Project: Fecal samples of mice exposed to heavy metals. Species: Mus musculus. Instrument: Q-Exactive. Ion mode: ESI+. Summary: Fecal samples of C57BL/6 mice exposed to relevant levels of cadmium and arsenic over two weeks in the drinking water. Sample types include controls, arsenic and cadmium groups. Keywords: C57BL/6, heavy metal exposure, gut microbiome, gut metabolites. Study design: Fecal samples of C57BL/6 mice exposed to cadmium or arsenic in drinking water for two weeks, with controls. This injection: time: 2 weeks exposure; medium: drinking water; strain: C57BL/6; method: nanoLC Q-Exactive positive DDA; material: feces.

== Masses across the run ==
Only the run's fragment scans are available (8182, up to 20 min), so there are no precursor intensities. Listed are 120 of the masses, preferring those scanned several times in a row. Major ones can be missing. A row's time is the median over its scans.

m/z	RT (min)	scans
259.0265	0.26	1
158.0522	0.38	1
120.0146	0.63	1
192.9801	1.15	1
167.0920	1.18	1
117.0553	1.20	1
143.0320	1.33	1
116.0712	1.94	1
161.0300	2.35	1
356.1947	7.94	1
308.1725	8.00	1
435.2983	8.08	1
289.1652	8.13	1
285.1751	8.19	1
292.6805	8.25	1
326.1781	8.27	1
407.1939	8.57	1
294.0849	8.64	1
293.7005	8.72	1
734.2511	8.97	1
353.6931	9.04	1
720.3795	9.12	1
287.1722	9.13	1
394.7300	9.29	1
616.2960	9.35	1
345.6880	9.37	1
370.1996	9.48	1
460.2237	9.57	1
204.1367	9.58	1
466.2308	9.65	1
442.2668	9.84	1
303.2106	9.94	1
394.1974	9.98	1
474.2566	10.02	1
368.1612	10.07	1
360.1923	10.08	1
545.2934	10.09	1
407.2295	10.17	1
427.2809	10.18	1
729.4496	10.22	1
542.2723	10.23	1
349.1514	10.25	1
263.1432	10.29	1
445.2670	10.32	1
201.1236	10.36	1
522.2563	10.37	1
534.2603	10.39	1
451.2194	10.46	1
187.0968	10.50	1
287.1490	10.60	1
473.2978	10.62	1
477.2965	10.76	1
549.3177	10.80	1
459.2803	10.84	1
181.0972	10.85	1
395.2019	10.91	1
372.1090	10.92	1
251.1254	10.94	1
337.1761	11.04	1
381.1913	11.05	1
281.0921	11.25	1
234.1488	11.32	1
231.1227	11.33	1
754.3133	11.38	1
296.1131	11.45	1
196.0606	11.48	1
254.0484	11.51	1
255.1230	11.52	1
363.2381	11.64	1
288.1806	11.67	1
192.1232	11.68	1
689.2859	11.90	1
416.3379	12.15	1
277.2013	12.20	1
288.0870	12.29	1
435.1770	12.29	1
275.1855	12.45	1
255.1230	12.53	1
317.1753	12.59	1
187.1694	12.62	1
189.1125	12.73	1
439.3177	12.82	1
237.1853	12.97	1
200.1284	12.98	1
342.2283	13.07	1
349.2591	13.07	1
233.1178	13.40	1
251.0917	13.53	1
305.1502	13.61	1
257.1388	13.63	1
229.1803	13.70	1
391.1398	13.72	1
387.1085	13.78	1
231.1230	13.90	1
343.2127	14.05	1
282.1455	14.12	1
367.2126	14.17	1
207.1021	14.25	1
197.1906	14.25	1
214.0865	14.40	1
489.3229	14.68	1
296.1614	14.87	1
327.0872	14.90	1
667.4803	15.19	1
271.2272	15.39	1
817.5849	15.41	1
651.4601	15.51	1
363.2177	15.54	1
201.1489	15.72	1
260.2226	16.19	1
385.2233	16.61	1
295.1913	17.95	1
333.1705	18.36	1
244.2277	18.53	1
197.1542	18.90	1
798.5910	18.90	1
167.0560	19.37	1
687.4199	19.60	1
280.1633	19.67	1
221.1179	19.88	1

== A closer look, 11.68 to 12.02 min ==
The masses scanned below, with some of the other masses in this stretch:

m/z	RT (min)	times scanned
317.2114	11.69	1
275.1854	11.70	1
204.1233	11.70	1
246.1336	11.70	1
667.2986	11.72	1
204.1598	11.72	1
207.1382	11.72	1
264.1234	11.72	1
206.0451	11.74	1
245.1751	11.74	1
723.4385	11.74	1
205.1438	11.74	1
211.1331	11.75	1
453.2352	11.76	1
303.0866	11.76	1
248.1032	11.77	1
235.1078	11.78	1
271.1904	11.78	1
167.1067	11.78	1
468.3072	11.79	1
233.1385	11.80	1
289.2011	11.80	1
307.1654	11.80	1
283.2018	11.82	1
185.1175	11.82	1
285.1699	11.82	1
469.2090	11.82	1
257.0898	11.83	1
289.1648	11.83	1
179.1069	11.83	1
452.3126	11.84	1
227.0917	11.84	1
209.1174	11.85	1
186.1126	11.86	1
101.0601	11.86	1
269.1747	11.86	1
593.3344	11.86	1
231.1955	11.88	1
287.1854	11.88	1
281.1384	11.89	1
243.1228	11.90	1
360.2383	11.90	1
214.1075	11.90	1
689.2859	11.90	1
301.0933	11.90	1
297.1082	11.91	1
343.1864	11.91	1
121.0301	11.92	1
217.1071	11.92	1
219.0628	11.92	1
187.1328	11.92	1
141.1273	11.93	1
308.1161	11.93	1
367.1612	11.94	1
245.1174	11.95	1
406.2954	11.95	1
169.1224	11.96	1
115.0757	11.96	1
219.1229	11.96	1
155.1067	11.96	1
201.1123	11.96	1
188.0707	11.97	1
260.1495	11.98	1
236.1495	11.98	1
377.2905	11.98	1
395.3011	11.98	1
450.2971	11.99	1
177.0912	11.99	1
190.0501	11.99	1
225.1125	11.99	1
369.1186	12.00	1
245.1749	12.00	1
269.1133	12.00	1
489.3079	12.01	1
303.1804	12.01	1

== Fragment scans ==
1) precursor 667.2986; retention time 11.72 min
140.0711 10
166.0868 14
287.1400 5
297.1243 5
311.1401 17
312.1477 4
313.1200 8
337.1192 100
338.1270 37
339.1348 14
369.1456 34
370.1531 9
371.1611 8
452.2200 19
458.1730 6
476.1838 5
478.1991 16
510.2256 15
Likely formula C34H42N4O10 ([M+H]+, ion C34H43N4O10+). Estimated probability 0.70.
Peaks: 140.0711: C7H10NO2+; 166.0868: C9H12NO2+; 287.1400: C16H19N2O3+; 297.1243: C17H17N2O3+; 311.1401: C18H19N2O3+; 313.1200: C17H17N2O4+; 337.1192: C19H17N2O4+; 338.1270: C19H18N2O4+•; 339.1348: C19H19N2O4+; 369.1456: C20H21N2O5+; 370.1531: C17H24NO8+; 371.1611: C20H23N2O5+; 452.2200: C25H30N3O5+; 458.1730: C26H24N3O5+; 476.1838: C26H26N3O6+; 478.1991: C26H28N3O6+; 510.2256: C27H32N3O7+

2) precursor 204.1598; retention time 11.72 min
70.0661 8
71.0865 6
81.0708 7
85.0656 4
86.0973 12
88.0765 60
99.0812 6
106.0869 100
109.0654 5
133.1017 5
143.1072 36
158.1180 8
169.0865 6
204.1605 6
[M+H]+ of C10H21NO3, probably N,N-bis(2-hydroxyethyl)hexanamide, CCCCCC(=O)N(CCO)CCO. Estimated probability 0.74. Likely class: Fatty Acyls.
Peaks: 70.0661: C4H8N+; 71.0865: C5H11+; 81.0708: C6H9+; 85.0656: C5H9O+; 86.0973: C5H12N+; 88.0765: C4H10NO+; 99.0812: C6H11O+; 106.0869: C4H12NO2+ loss of C6H10O; 109.0654: C7H9O+; 133.1017: C10H13+; 143.1072: C8H15O2+ loss of C2H7NO; 158.1180: C8H16NO2+ loss of C2H6O; 204.1605: C10H22NO3+ (precursor)
Ranked candidates for C10H21NO3 [M+H]+: N,N-bis(2-hydroxyethyl)hexanamide, CCCCCC(=O)N(CCO)CCO 0.74; something else 0.26

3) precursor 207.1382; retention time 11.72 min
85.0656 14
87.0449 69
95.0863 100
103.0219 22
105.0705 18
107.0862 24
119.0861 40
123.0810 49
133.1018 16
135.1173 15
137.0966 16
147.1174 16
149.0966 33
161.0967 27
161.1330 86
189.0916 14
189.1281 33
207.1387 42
The ion is C13H19O2+. Estimated probability 1.00.
Peaks: 85.0656: C5H9O+; 87.0449: C4H7O2+; 95.0863: C7H11+; 105.0705: C8H9+; 107.0862: C8H11+; 119.0861: C9H11+ loss of C4H8O2; 123.0810: C8H11O+ loss of C5H8O; 133.1018: C10H13+ loss of C3H6O2; 135.1173: C10H15+ loss of C3H4O2; 137.0966: C9H13O+ loss of C4H6O; 147.1174: C11H15+ loss of C2H4O2; 149.0966: C10H13O+ loss of C3H6O; 161.0967: C11H13O+ loss of C2H6O; 161.1330: C12H17+ loss of CH2O2; 189.1281: C13H17O+ loss of H2O; 207.1387: C13H19O2+ (precursor)

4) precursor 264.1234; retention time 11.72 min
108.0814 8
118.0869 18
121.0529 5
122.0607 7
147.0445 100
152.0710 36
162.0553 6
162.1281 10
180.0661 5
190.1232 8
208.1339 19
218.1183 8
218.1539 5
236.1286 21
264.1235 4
Likely formula C14H17NO4 ([M+H]+, ion C14H18NO4+). Estimated probability 0.76.
Peaks: 108.0814: C7H10N+; 118.0869: C5H12NO2+; 122.0607: C7H8NO+; 147.0445: C9H7O2+; 152.0710: C8H10NO2+; 162.0553: C9H8NO2+; 162.1281: C11H16N+; 180.0661: C9H10NO3+ loss of C5H8O; 190.1232: C12H16NO+ loss of C2H2O3; 208.1339: C12H18NO2+ loss of C2O2; 218.1183: C13H16NO2+ loss of CH2O2; 236.1286: C13H18NO3+ loss of CO; 264.1235: C14H18NO4+ (precursor)

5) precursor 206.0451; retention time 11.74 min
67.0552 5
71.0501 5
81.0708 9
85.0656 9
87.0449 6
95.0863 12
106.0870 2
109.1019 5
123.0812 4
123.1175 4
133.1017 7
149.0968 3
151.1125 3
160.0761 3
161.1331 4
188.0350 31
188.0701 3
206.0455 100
The ion is C10H8NO4+. This scan alone may not settle the call.

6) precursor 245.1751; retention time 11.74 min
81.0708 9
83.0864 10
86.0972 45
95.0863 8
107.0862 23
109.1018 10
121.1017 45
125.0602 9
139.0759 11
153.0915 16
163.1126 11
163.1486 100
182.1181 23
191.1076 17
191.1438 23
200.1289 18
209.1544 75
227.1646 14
Neutral losses: H2O to 227.1646, 2 H2O to 209.1544, 3 H2O to 191.1438. Fragments with one fitting formula: 109.1018 C8H13+, 95.0863 C7H11+, 86.0972 C5H12N+, 83.0864 C6H11+, 81.0708 C6H9+.

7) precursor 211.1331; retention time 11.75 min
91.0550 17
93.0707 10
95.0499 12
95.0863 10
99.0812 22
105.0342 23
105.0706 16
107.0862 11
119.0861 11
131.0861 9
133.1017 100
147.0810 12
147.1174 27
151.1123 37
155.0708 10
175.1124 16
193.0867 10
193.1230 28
[M+H]+ of C12H18O3, probably Jasmonic acid, CCC=CCC1C(=O)CCC1CC(=O)O. Estimated probability 0.80.
Peaks: 91.0550: C7H7+; 93.0707: C7H9+; 95.0499: C6H7O+; 95.0863: C7H11+; 99.0812: C6H11O+; 105.0342: C7H5O+; 105.0706: C8H9+; 107.0862: C8H11+; 119.0861: C9H11+ loss of C3H8O3; 131.0861: C10H11+; 133.1017: C10H13+ loss of C2H6O3; 147.0810: C10H11O+; 147.1174: C11H15+ loss of CH2O2 + H2O; 151.1123: C10H15O+ loss of C2H4O2; 155.0708: C8H11O3+ loss of C4H8; 175.1124: C12H15O+ loss of 2 H2O; 193.1230: C12H17O2+ loss of H2O
Ranked candidates for C12H18O3 [M+H]+: Jasmonic acid, CCC=CCC1C(=O)CCC1CC(=O)O 0.80; something else 0.20

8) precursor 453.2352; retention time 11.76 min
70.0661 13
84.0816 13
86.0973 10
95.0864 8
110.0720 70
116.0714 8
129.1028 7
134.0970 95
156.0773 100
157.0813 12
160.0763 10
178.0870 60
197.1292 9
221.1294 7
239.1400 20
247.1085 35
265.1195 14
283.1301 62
Fragments with one fitting formula: 156.0773 C6H10N3O2+, 134.0970 C9H12N+, 129.1028 C6H13N2O+, 116.0714 C5H10NO2+, 110.0720 C5H8N3+, 95.0864 C7H11+, 86.0973 C5H12N+, 84.0816 C5H10N+, 70.0661 C4H8N+. Formula candidates: C21H33N4O7+ 0.23.

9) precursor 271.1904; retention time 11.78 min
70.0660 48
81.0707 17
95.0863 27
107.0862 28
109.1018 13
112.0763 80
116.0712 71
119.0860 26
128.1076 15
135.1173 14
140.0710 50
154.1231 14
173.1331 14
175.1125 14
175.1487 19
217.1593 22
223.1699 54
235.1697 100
Neutral losses: 2 H2O to 235.1697, 3 H2O to 217.1593. Fragments with one fitting formula: 135.1173 C10H15+, 109.1018 C8H13+, 107.0862 C8H11+, 95.0863 C7H11+, 81.0707 C6H9+, 70.0660 C4H8N+.

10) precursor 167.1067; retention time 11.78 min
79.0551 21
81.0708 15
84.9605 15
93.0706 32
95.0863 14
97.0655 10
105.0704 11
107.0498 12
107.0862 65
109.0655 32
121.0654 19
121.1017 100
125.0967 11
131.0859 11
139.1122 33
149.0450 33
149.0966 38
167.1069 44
The ion is C10H15O2+. Estimated probability 1.00.
Peaks: 79.0551: C6H7+ loss of C4H8O2; 81.0708: C6H9+ loss of C4H6O2; 93.0706: C7H9+ loss of C3H6O2; 95.0863: C7H11+ loss of C3H4O2; 97.0655: C6H9O+ loss of C4H6O; 105.0704: C8H9+ loss of C2H6O2; 107.0498: C7H7O+ loss of C3H8O; 107.0862: C8H11+ loss of C2H4O2; 109.0655: C7H9O+ loss of C3H6O; 121.0654: C8H9O+ loss of C2H6O; 121.1017: C9H13+ loss of CH2O2; 125.0967: C8H13O+ loss of C2H2O; 131.0859: C10H11+ loss of 2 H2O; 139.1122: C9H15O+ loss of CO; 149.0966: C10H13O+ loss of H2O; 167.1069: C10H15O2+ (precursor)

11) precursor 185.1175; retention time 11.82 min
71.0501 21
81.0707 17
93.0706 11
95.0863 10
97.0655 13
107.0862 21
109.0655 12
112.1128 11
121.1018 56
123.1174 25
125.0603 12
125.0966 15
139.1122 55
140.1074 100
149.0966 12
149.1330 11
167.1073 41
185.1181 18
Likely formula C10H16O3 ([M+H]+, ion C10H17O3+). Estimated probability 0.86.
Peaks: 71.0501: C4H7O+; 81.0707: C6H9+; 93.0706: C7H9+ loss of C3H8O3; 95.0863: C7H11+ loss of C3H6O3; 97.0655: C6H9O+ loss of C4H8O2; 107.0862: C8H11+ loss of C2H6O3; 109.0655: C7H9O+ loss of C3H8O2; 121.1018: C9H13+ loss of CH2O2 + H2O; 123.1174: C9H15+ loss of CH2O3; 125.0603: C7H9O2+ loss of C3H8O; 125.0966: C8H13O+ loss of C2H4O2; 139.1122: C9H15O+ loss of CH2O2; 149.0966: C10H13O+ loss of 2 H2O; 167.1073: C10H15O2+ loss of H2O; 185.1181: C10H17O3+ (precursor)

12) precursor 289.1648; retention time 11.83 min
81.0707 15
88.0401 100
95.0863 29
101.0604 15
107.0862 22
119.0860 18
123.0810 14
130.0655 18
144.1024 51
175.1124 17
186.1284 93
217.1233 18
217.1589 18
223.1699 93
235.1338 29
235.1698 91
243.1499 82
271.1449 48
Tentative composition C14H25O6+. This scan alone may not settle the call. Much of the strong signal is not assigned to this ion.

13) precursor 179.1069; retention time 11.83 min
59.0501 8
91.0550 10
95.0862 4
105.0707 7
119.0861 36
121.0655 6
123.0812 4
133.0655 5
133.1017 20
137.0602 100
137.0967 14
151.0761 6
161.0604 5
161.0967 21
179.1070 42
The ion is C11H15O2+. Estimated probability 1.00.
Peaks: 59.0501: C3H7O+; 91.0550: C7H7+ loss of C4H8O2; 95.0862: C7H11+ loss of C4H4O2; 105.0707: C8H9+ loss of C3H6O2; 119.0861: C9H11+ loss of C2H4O2; 121.0655: C8H9O+ loss of C3H6O; 123.0812: C8H11O+ loss of C3H4O; 133.0655: C9H9O+ loss of C2H6O; 133.1017: C10H13+ loss of CH2O2; 137.0602: C8H9O2+ loss of C3H6; 137.0967: C9H13O+ loss of C2H2O; 151.0761: C9H11O2+ loss of C2H4; 161.0967: C11H13O+ loss of H2O; 179.1070: C11H15O2+ (precursor)

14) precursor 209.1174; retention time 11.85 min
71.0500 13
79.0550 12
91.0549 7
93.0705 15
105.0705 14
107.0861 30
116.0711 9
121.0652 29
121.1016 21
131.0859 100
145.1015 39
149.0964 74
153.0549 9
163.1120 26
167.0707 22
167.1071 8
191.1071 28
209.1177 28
The ion is C12H17O3+. Estimated probability 1.00.
Peaks: 71.0500: C4H7O+; 79.0550: C6H7+; 91.0549: C7H7+; 93.0705: C7H9+; 105.0705: C8H9+; 107.0861: C8H11+; 121.0652: C8H9O+ loss of C4H8O2; 121.1016: C9H13+ loss of C3H4O3; 131.0859: C10H11+ loss of C2H6O3; 145.1015: C11H13+ loss of CH2O2 + H2O; 149.0964: C10H13O+ loss of C2H4O2; 153.0549: C8H9O3+ loss of C4H8; 163.1120: C11H15O+ loss of CH2O2; 167.0707: C9H11O3+ loss of C3H6; 167.1071: C10H15O2+ loss of C2H2O; 191.1071: C12H15O2+ loss of H2O; 209.1177: C12H17O3+ (precursor)

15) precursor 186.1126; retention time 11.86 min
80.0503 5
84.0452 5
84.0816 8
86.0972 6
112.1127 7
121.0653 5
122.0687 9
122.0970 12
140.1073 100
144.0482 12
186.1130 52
The ion is C9H16NO3+. Estimated probability 1.00.
Peaks: 80.0503: C5H6N+; 84.0452: C4H6NO+; 84.0816: C5H10N+; 86.0972: C5H12N+; 112.1127: C7H14N+ loss of C2H2O3; 121.0653: C8H9O+; 122.0970: C8H12N+ loss of CH2O2 + H2O; 140.1073: C8H14NO+ loss of CH2O2; 186.1130: C9H16NO3+ (precursor)

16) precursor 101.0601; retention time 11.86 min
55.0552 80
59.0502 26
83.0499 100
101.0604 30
The ion is C5H9O2+. Estimated probability 1.00. Likely class: Lactones.
Peaks: 55.0552: C4H7+ loss of CH2O2; 59.0502: C3H7O+ loss of C2H2O; 83.0499: C5H7O+ loss of H2O; 101.0604: C5H9O2+ (precursor)

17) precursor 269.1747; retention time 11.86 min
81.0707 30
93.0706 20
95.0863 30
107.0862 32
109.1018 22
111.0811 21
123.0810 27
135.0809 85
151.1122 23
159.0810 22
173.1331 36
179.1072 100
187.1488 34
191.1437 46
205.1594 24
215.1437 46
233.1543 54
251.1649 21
The ion is C15H25O4+. Estimated probability 1.00.
Peaks: 81.0707: C6H9+; 93.0706: C7H9+; 95.0863: C7H11+; 107.0862: C8H11+; 109.1018: C8H13+; 111.0811: C7H11O+; 123.0810: C8H11O+; 135.0809: C9H11O+; 151.1122: C10H15O+; 173.1331: C13H17+; 179.1072: C11H15O2+ loss of C4H10O2; 187.1488: C14H19+; 191.1437: C13H19O+ loss of C2H6O3; 205.1594: C14H21O+ loss of CH2O2 + H2O; 215.1437: C15H19O+ loss of 3 H2O; 233.1543: C15H21O2+ loss of 2 H2O; 251.1649: C15H23O3+ loss of H2O

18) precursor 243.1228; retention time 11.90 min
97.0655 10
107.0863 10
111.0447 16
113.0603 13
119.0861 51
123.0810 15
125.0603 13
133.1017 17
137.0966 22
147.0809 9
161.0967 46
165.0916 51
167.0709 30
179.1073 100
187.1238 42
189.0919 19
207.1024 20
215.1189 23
Likely formula C12H18O5 ([M+H]+, ion C12H19O5+). Estimated probability 0.86.
Peaks: 97.0655: C6H9O+; 107.0863: C8H11+; 111.0447: C6H7O2+; 113.0603: C6H9O2+; 119.0861: C9H11+; 123.0810: C8H11O+; 125.0603: C7H9O2+; 133.1017: C10H13+; 137.0966: C9H13O+; 147.0809: C10H11O+; 161.0967: C11H13O+; 165.0916: C10H13O2+ loss of C2H6O3; 167.0709: C9H11O3+ loss of C3H8O2; 179.1073: C11H15O2+ loss of CH2O2 + H2O; 189.0919: C12H13O2+ loss of 3 H2O; 207.1024: C12H15O3+ loss of 2 H2O

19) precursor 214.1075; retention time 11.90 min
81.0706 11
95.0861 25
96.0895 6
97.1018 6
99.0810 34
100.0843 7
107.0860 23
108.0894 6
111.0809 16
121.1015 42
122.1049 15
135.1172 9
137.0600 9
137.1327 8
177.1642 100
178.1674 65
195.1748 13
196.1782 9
Tentative composition C10H16NO4+. This ion alone may not settle the call. Much of the strong signal is not assigned to this ion.

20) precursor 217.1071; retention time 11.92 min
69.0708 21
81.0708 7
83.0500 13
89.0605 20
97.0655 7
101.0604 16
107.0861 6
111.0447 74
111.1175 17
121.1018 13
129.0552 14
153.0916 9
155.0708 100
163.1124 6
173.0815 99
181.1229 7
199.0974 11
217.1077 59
Likely formula C10H16O5 ([M+H]+, ion C10H17O5+). Estimated probability 0.76.
Peaks: 69.0708: C5H9+; 81.0708: C6H9+; 83.0500: C5H7O+; 89.0605: C4H9O2+; 97.0655: C6H9O+; 101.0604: C5H9O2+; 107.0861: C8H11+; 111.0447: C6H7O2+; 111.1175: C8H15+; 121.1018: C9H13+ loss of CH4O5; 129.0552: C6H9O3+ loss of C4H8O2; 153.0916: C9H13O2+ loss of CH2O2 + H2O; 155.0708: C8H11O3+ loss of C2H6O2; 173.0815: C8H13O4+ loss of C2H4O; 199.0974: C10H15O4+ loss of H2O; 217.1077: C10H17O5+ (precursor)
Ranked candidates: Lactone G (AA-DEG), O=C1CCCCC(=O)OCCOCCO1 as [M+H]+ 0.29; bis(2-hydroxyethyl) hexanedioate, O=C(CCCCC(=O)OCCO)OCCO as [M+H-H2O]+ 0.05; something else 0.66

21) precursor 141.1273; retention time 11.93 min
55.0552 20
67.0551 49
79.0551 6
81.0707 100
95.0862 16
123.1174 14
The ion is C9H17O+. Estimated probability 1.00. Likely class: Organooxygen compounds.
Peaks: 55.0552: C4H7+ loss of C5H10O; 67.0551: C5H7+ loss of C4H10O; 79.0551: C6H7+; 81.0707: C6H9+ loss of C3H8O; 95.0862: C7H11+ loss of C2H6O; 123.1174: C9H15+ loss of H2O

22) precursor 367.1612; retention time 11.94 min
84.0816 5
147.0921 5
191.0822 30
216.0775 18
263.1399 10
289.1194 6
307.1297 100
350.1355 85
Likely formula C16H19N3O6 ([M+NH4]+, ion C16H23N4O6+). Estimated probability 0.76.
Peaks: 84.0816: C5H10N+; 147.0921: C9H11N2+; 191.0822: C10H11N2O2+; 216.0775: C11H10N3O2+; 263.1399: C14H19N2O3+; 289.1194: C15H17N2O4+ loss of CH6N2O2; 307.1297: C15H19N2O5+ loss of CH4N2O; 350.1355: C16H20N3O6+ loss of NH3

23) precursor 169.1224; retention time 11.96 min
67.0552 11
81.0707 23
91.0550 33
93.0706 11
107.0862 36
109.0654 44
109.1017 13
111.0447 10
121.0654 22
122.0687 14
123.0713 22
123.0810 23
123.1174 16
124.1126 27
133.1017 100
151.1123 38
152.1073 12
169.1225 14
The ion is C10H17O2+. Estimated probability 1.00.
Peaks: 67.0552: C5H7+; 81.0707: C6H9+ loss of C4H8O2; 91.0550: C7H7+; 93.0706: C7H9+ loss of C3H8O2; 107.0862: C8H11+ loss of C2H6O2; 109.0654: C7H9O+ loss of C3H8O; 109.1017: C8H13+ loss of C2H4O2; 111.0447: C6H7O2+ loss of C4H10; 121.0654: C8H9O+; 123.0810: C8H11O+ loss of C2H6O; 123.1174: C9H15+ loss of CH2O2; 133.1017: C10H13+ loss of 2 H2O; 151.1123: C10H15O+ loss of H2O; 169.1225: C10H17O2+ (precursor)

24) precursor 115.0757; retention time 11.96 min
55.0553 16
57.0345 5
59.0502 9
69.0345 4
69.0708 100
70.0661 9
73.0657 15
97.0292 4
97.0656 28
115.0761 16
Level 3: related to the [M+H]+ ion of Mevalolactone, CC1(O)CCOC(=O)C1, with -O (-15.9949 Da). So [M+H]+ of C6H10O2. Probably one oxygen fewer (a deoxy form); the site is not known. Treat the relationship as a lead only.
Peaks: 55.0553: C4H7+ loss of C2H4O2; 59.0502: C3H7O+ loss of C3H4O; 69.0345: C4H5O+ loss of C2H6O; 69.0708: C5H9+ loss of CH2O2; 73.0657: C4H9O+ loss of C2H2O; 97.0656: C6H9O+ loss of H2O; 115.0761: C6H11O2+ (precursor)

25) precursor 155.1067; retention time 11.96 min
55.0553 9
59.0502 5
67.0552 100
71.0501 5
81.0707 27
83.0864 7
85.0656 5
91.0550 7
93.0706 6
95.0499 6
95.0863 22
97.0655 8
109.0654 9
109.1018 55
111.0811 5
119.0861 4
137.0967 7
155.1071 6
The ion is C9H15O2+. Estimated probability 1.00.
Peaks: 55.0553: C4H7+; 59.0502: C3H7O+ loss of C6H8O; 67.0552: C5H7+ loss of C4H8O2; 71.0501: C4H7O+ loss of C5H8O; 81.0707: C6H9+ loss of C3H6O2; 83.0864: C6H11+ loss of C3H4O2; 85.0656: C5H9O+ loss of C4H6O; 91.0550: C7H7+; 93.0706: C7H9+ loss of C2H6O2; 95.0499: C6H7O+ loss of C3H8O; 95.0863: C7H11+ loss of C2H4O2; 97.0655: C6H9O+ loss of C3H6O; 109.0654: C7H9O+ loss of C2H6O; 109.1018: C8H13+ loss of CH2O2; 111.0811: C7H11O+ loss of C2H4O; 119.0861: C9H11+ loss of 2 H2O; 137.0967: C9H13O+ loss of H2O; 155.1071: C9H15O2+ (precursor)

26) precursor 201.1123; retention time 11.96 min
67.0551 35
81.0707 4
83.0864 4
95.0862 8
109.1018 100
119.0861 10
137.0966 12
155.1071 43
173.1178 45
The ion is C10H17O4+. Estimated probability 0.99.
Peaks: 67.0551: C5H7+; 81.0707: C6H9+; 83.0864: C6H11+; 95.0862: C7H11+; 109.1018: C8H13+ loss of C2H4O4; 119.0861: C9H11+; 137.0966: C9H13O+ loss of CH2O2 + H2O; 155.1071: C9H15O2+ loss of CH2O2; 173.1178: C9H17O3+ loss of CO

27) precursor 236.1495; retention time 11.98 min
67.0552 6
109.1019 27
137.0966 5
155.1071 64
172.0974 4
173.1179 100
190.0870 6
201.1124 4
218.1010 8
[M+NH4]+ of C10H18O5; best candidate, uncertain: 2-Hydroxydecanedioic acid, O=C(O)CCCCCCCC(O)C(=O)O. Estimated probability 0.53.
Peaks: 67.0552: C5H7+; 109.1019: C8H13+; 137.0966: C9H13O+; 155.1071: C9H15O2+; 172.0974: C8H14NO3+; 173.1179: C9H17O3+ loss of CH5NO2; 201.1124: C10H17O4+ loss of H2O + NH3
Ranked candidates for C10H18O5 [M+NH4]+: 2-Hydroxydecanedioic acid, O=C(O)CCCCCCCC(O)C(=O)O 0.53; something else 0.47

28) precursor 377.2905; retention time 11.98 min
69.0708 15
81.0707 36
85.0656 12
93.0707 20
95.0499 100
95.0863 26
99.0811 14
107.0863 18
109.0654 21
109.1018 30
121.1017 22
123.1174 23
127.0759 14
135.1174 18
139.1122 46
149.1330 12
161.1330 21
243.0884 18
The ion is C20H41O6+. This ion alone may not settle the call. Estimated probability 0.94.
Peaks: 69.0708: C5H9+; 81.0707: C6H9+; 85.0656: C5H9O+; 93.0707: C7H9+; 95.0499: C6H7O+; 95.0863: C7H11+; 99.0811: C6H11O+; 107.0863: C8H11+; 109.0654: C7H9O+; 109.1018: C8H13+; 121.1017: C9H13+; 123.1174: C9H15+; 127.0759: C7H11O2+; 135.1174: C10H15+; 139.1122: C9H15O+; 149.1330: C11H17+; 161.1330: C12H17+

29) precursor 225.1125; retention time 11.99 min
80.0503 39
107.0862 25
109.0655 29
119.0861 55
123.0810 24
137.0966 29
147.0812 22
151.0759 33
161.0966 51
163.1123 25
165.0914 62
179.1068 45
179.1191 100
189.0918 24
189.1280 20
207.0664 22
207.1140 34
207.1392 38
The ion is C12H17O4+. Estimated probability 0.98.
Peaks: 107.0862: C8H11+; 109.0655: C7H9O+; 119.0861: C9H11+; 123.0810: C8H11O+; 137.0966: C9H13O+ loss of C3H4O3; 147.0812: C10H11O+ loss of C2H6O3; 151.0759: C9H11O2+ loss of C3H6O2; 161.0966: C11H13O+ loss of CH2O2 + H2O; 163.1123: C11H15O+ loss of CH2O3; 165.0914: C10H13O2+ loss of C2H4O2; 179.1068: C11H15O2+ loss of CH2O2; 189.0918: C12H13O2+ loss of 2 H2O

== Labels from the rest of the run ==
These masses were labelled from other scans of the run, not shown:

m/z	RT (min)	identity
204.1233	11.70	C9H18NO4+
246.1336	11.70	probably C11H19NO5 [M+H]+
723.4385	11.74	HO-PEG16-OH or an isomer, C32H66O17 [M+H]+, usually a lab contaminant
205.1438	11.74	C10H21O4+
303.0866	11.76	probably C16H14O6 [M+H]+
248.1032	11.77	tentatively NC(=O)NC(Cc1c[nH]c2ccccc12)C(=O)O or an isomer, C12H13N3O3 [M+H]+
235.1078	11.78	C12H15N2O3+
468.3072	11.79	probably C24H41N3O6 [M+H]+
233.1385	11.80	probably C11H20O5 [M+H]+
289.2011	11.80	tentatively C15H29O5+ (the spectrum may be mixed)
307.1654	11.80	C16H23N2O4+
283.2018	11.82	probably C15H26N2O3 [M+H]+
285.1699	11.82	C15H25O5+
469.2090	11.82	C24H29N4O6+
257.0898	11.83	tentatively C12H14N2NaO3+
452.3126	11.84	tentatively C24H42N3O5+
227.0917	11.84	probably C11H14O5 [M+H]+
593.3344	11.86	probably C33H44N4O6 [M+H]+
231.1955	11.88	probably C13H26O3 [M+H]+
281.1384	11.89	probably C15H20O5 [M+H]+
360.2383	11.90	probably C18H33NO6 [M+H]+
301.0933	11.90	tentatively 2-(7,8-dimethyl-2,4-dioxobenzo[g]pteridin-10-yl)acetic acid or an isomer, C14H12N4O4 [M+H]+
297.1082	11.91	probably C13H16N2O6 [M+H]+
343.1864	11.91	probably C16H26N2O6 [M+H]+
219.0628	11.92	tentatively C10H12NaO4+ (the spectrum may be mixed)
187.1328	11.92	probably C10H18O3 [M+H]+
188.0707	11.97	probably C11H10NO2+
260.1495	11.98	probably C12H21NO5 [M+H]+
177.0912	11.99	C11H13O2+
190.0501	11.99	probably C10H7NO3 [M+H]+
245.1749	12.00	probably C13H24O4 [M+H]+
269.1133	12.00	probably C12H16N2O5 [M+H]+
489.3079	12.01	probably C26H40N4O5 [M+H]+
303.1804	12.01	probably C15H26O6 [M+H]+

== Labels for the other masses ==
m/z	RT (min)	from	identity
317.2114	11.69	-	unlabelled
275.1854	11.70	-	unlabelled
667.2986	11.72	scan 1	probably C34H42N4O10 [M+H]+
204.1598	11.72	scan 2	likely N,N-bis(2-hydroxyethyl)hexanamide, C10H21NO3 [M+H]+, usually a lab contaminant
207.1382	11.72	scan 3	C13H19O2+
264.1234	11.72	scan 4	probably C14H17NO4 [M+H]+
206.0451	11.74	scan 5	probably C10H8NO4+
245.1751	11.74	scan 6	unlabelled
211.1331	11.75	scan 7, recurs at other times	likely Jasmonic acid, C12H18O3 [M+H]+ (perhaps background, or a peak's tail)
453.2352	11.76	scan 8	unlabelled
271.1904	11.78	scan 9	unlabelled
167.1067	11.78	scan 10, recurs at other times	C10H15O2+ (perhaps background, or a peak's tail)
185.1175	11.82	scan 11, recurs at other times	probably C10H16O3 [M+H]+ (perhaps background, or a peak's tail)
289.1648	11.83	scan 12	tentatively C14H25O6+ (the spectrum may be mixed)
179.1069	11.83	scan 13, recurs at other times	C11H15O2+ (perhaps background, or a peak's tail)
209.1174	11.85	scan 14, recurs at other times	C12H17O3+ (perhaps background, or a peak's tail)
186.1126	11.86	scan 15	C9H16NO3+
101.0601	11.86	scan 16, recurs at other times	C5H9O2+ (perhaps background, or a peak's tail)
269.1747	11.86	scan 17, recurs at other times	C15H25O4+ (perhaps background, or a peak's tail)
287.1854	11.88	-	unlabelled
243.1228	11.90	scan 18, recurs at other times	probably C12H18O5 [M+H]+ (perhaps background, or a peak's tail)
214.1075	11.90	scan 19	tentatively C10H16NO4+ (the spectrum may be mixed)
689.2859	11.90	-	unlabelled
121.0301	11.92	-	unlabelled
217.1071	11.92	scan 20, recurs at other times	probably C10H16O5 [M+H]+ (perhaps background, or a peak's tail)
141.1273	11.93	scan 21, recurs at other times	C9H17O+ (perhaps background, or a peak's tail)
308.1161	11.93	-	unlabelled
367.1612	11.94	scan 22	probably C16H19N3O6 [M+NH4]+
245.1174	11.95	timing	probably [M+H-2H2O]+ of the molecule that gives 281.1384 (C15H20O5)
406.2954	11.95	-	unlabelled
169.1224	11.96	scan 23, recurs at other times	C10H17O2+ (perhaps background, or a peak's tail)
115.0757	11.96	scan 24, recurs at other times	probably C6H10O2 [M+H]+ (perhaps background, or a peak's tail)
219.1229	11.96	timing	probably [M+H]+ of the molecule that gives 236.1495 (tentatively 2-Hydroxydecanedioic acid)
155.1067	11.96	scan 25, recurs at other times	C9H15O2+ (perhaps background, or a peak's tail)
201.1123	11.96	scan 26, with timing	probably [M+H-H2O]+ of the molecule that gives 236.1495 (tentatively 2-Hydroxydecanedioic acid)
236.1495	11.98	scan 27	tentatively 2-Hydroxydecanedioic acid, C10H18O5 [M+NH4]+
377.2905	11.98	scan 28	probably C20H41O6+
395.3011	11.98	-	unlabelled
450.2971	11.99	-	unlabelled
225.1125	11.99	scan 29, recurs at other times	C12H17O4+ (perhaps background, or a peak's tail)
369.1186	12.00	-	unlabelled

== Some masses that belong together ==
- At 11.89 min, 2 masses probably come from one molecule, C15H20O5: 281.1384 [M+H]+ and 245.1174 [M+H-2H2O]+.
- At 11.98 min, 3 masses probably come from one molecule, tentatively 2-Hydroxydecanedioic acid (C10H18O5): 236.1495 [M+NH4]+, 219.1229 [M+H]+ and 201.1123 [M+H-H2O]+.